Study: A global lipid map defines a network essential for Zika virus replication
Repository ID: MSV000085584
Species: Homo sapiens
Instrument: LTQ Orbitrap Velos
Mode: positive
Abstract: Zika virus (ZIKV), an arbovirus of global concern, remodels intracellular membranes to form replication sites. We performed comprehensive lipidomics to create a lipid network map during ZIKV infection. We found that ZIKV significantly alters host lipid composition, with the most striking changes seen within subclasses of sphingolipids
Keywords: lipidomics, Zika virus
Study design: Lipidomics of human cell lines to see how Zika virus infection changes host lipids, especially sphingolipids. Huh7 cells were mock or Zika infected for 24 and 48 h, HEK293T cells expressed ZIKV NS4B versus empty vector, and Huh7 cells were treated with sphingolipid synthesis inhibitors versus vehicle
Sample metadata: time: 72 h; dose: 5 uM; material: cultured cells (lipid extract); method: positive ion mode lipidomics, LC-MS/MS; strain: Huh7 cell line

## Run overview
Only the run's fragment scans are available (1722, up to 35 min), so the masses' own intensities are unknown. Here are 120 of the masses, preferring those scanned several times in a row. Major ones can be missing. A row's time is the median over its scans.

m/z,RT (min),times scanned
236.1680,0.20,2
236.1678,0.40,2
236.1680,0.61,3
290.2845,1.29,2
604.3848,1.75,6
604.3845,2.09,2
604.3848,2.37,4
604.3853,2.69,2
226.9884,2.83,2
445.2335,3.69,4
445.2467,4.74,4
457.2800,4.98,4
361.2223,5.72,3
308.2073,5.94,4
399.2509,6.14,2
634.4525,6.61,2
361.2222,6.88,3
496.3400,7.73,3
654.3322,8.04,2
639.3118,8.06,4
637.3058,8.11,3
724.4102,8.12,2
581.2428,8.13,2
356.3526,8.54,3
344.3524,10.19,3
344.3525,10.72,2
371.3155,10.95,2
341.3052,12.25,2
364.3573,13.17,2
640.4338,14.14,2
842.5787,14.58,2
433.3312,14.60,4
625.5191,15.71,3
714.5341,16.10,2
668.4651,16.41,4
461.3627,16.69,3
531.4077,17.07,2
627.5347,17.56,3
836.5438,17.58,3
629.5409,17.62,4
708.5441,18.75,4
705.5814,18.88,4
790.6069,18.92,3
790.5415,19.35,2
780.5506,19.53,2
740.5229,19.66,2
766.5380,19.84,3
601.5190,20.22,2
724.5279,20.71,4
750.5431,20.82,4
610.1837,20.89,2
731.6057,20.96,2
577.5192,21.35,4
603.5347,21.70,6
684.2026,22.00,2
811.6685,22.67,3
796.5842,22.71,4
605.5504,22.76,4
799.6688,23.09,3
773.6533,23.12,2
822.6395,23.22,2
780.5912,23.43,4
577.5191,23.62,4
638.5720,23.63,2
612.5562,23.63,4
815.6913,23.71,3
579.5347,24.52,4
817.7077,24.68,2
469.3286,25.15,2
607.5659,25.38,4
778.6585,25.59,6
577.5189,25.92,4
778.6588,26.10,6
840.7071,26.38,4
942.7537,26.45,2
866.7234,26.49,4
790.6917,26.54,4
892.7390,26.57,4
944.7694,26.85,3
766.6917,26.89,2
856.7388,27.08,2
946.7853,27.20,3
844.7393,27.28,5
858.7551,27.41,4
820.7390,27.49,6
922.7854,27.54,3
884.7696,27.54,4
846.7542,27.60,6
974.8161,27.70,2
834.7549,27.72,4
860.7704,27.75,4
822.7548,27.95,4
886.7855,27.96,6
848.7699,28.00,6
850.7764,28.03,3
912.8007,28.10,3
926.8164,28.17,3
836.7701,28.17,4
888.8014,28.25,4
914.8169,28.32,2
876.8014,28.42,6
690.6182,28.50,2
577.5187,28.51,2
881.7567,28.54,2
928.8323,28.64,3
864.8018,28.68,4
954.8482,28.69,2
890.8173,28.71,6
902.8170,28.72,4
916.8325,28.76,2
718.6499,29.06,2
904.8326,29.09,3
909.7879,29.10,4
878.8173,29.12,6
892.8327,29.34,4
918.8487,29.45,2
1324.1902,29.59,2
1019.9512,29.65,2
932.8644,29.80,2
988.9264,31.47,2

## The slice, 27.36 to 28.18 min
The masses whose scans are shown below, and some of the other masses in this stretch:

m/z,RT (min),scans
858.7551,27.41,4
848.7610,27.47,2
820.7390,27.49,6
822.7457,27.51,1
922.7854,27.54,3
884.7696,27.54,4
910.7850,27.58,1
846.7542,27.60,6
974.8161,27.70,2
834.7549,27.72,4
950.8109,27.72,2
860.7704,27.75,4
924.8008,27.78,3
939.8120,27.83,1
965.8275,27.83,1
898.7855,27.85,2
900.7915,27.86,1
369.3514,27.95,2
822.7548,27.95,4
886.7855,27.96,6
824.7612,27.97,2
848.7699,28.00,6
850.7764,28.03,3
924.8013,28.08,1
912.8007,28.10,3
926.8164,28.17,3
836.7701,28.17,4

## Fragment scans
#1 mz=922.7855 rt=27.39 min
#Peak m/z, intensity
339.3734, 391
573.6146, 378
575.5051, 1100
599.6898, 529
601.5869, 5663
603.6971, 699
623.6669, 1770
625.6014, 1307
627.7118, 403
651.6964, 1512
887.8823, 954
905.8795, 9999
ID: Best ion formula, uncertain: C59H104NO6+.

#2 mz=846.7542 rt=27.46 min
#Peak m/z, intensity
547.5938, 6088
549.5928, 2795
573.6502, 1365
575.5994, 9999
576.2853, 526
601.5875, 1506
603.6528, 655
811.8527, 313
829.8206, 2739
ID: Ion formula C53H100NO6+; adduct and structure open. This scan alone may not settle the call.

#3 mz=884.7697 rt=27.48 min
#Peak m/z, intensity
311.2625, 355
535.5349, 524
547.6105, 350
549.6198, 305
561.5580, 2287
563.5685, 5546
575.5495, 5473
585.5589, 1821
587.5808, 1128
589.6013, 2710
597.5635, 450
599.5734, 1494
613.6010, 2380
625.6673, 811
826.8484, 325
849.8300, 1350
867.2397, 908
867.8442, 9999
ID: Best ion formula, uncertain: C56H102NO6+.

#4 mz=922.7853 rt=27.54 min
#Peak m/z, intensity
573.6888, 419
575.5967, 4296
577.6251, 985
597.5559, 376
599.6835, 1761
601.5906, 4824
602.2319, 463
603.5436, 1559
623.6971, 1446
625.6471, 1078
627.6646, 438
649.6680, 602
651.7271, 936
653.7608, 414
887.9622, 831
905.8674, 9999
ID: Best ion formula, uncertain: C59H104NO6+.

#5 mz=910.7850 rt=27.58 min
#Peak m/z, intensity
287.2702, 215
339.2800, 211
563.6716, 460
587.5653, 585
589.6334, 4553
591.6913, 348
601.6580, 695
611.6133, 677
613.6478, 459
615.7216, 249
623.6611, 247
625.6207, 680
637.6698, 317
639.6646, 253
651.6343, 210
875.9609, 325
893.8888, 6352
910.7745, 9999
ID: Best ion formula, uncertain: C58H104NO6+.

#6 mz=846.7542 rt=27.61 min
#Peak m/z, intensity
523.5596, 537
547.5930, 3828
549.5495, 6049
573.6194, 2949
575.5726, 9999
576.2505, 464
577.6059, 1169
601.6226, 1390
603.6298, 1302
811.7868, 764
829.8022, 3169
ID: Ion formula C53H100NO6+; adduct and structure open. This scan alone may not settle the call.

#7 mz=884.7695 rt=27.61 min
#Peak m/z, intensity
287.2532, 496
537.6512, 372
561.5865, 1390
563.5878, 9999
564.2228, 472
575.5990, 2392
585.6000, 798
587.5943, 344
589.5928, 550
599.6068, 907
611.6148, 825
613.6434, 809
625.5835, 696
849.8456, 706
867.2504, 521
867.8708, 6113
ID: Best ion formula, uncertain: C56H102NO6+.

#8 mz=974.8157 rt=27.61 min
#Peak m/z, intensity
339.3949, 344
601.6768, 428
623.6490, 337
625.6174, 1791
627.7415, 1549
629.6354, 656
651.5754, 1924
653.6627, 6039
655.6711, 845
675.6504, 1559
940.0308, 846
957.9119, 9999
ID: Best ion formula, uncertain: C63H108NO6+.

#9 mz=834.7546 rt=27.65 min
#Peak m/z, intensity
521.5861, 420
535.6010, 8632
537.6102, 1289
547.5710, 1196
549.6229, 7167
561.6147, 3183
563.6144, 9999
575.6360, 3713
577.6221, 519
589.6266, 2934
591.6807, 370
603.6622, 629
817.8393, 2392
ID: Best ion formula, uncertain: C52H100NO6+. Confidence 0.76.
Peaks:
  m/z 563.6144 C39H79O+

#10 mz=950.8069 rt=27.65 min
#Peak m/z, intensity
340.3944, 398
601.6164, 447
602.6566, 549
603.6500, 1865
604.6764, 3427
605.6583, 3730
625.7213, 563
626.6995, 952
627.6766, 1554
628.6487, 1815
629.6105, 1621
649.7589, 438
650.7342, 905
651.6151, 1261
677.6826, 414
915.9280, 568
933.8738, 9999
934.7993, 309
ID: Best ion formula, uncertain: C61H106NO6+. The selected precursor is its M+2 isotope peak.

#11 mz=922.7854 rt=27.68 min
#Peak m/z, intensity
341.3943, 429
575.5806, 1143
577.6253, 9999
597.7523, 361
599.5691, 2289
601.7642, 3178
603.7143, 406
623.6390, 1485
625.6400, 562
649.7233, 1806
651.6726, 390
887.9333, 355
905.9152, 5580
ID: Best ion formula, uncertain: C59H104NO6+.

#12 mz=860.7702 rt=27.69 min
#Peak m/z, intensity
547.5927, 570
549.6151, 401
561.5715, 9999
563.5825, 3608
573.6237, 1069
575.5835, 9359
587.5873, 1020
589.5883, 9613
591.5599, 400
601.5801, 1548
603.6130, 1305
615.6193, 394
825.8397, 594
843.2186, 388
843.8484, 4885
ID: Best ion formula, uncertain: C54H102NO6+.

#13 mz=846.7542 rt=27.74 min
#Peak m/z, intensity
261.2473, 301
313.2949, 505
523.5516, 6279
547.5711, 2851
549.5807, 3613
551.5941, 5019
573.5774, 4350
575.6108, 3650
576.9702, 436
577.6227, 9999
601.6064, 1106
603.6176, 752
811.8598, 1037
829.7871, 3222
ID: Best ion formula, uncertain: C53H100NO6+. This scan alone may not settle the call.

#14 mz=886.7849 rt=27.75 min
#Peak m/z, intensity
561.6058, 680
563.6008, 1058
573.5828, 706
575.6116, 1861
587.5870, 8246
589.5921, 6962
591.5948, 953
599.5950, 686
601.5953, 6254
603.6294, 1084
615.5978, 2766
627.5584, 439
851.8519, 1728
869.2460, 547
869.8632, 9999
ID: Best ion formula, uncertain: C56H104NO6+. This scan alone may not settle the call.

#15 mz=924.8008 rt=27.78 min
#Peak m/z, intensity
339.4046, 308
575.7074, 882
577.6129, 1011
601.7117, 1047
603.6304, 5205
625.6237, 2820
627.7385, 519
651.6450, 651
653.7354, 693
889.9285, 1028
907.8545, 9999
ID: Best ion formula, uncertain: C59H106NO6+. Much of the strong signal is not assigned to this ion.

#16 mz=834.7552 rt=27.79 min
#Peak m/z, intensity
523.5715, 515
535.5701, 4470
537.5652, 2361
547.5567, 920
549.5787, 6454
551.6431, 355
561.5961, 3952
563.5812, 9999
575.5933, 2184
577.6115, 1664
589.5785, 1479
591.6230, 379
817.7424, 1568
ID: Best ion formula, uncertain: C52H100NO6+. This scan alone may not settle the call.

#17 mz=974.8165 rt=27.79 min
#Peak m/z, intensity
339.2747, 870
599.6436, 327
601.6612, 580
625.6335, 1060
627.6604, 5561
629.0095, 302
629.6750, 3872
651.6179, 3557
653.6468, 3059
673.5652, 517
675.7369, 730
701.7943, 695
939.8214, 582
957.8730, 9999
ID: Best ion formula, uncertain: C63H108NO6+.

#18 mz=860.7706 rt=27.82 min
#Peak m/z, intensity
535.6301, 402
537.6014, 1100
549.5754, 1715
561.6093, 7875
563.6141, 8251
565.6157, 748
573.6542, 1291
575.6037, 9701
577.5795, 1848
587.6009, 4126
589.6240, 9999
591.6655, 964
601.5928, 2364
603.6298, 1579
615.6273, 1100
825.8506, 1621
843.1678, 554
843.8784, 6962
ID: Best ion formula, uncertain: C54H102NO6+.

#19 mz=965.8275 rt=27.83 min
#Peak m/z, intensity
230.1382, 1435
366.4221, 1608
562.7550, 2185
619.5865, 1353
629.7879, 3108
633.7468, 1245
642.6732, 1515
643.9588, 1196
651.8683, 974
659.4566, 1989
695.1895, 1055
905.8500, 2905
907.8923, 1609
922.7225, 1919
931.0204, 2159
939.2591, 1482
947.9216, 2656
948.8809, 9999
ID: Best ion formula, uncertain: C61H109N2O6+. Another ion of the same compound would help confirm this.

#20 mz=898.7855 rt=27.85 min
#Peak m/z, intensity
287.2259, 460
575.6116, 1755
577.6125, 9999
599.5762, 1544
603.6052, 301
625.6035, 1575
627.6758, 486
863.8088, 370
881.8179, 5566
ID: Best ion formula, uncertain: C57H104NO6+.

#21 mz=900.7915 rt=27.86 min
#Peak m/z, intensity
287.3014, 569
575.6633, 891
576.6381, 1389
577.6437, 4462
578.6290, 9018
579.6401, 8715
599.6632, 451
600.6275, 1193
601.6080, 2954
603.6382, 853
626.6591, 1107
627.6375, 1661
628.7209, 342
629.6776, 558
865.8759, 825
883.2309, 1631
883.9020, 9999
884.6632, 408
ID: Best ion formula, uncertain: C57H104NO6+. The selected precursor is its M+2 isotope peak.

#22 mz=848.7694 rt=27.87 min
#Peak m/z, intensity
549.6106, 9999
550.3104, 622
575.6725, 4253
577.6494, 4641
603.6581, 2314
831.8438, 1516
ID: Ion formula C53H102NO6+; adduct and structure open. This scan alone may not settle the call.

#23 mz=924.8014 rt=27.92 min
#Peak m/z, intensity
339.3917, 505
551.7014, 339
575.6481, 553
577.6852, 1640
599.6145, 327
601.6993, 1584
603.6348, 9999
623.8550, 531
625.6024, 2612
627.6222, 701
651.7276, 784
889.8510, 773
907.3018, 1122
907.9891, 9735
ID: Best ion formula, uncertain: C59H106NO6+.

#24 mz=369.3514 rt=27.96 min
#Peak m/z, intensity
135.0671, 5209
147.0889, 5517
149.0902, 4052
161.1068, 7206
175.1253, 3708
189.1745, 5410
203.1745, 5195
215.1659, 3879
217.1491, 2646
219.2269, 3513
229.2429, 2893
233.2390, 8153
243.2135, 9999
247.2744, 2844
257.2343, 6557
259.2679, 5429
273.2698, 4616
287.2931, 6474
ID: Ion formula C27H45+; adduct and structure open. This scan alone may not settle the call. Much of the strong signal is not assigned to this ion.

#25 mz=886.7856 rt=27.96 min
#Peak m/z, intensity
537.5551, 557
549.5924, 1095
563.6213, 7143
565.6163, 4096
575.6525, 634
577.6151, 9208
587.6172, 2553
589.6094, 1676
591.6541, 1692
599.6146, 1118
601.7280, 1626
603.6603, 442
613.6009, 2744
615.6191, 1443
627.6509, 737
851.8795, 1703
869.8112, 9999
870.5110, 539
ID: Best ion formula, uncertain: C56H104NO6+.

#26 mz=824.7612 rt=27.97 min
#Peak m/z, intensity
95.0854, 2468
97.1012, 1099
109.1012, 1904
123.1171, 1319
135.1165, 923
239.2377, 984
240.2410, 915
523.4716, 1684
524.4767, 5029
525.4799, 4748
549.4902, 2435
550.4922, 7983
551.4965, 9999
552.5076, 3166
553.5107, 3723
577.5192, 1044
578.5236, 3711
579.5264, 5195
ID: Best ion formula, uncertain: C51H100NO6+. The selected precursor is its M+2 isotope peak.

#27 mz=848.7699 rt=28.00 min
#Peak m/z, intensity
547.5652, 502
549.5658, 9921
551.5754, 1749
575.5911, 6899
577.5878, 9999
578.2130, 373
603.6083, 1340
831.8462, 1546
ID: Best ion formula, uncertain: C53H102NO6+.

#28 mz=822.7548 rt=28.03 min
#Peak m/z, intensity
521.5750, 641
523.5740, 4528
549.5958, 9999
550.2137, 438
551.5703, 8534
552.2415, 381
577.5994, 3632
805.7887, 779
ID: Best ion formula, uncertain: C51H100NO6+. This scan alone may not settle the call.

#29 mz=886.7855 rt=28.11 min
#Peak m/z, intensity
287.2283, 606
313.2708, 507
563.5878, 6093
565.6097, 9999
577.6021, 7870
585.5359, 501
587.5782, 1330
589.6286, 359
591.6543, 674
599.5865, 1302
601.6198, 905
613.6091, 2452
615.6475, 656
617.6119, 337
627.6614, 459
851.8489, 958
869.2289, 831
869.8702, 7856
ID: Best ion formula, uncertain: C56H104NO6+.

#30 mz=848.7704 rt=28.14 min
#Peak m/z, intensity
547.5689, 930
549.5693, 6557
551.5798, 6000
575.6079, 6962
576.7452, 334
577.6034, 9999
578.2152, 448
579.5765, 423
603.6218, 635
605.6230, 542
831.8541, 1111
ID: Ion formula C53H102NO6+; adduct and structure open. This scan alone may not settle the call.

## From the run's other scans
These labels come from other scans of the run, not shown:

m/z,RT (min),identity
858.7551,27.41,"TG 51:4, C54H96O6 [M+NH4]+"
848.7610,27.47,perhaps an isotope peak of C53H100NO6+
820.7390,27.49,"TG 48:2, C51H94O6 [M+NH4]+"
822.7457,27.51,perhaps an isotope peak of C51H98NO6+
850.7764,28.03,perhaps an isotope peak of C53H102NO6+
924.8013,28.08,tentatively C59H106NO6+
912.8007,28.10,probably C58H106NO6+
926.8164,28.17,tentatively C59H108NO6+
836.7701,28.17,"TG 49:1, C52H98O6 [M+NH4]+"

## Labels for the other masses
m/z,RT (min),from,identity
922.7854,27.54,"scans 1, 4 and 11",tentatively C59H104NO6+
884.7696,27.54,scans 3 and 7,tentatively C56H102NO6+
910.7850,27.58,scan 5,tentatively C58H104NO6+
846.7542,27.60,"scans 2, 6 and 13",probably C53H100NO6+
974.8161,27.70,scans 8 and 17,tentatively C63H108NO6+
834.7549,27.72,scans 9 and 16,tentatively C52H100NO6+
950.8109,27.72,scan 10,perhaps an isotope peak of C61H106NO6+
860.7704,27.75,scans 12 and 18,tentatively C54H102NO6+
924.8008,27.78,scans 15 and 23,tentatively C59H106NO6+ (the spectrum may be mixed)
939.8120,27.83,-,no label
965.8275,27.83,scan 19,tentatively C61H109N2O6+
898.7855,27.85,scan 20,tentatively C57H104NO6+
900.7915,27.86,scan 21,perhaps an isotope peak of C57H104NO6+
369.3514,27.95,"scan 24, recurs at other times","probably C27H45+ (the spectrum may be mixed) (perhaps background, or a peak's tail)"
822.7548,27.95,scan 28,tentatively C51H100NO6+
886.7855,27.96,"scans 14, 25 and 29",tentatively C56H104NO6+
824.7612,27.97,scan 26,perhaps an isotope peak of C51H100NO6+
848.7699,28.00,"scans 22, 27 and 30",probably C53H102NO6+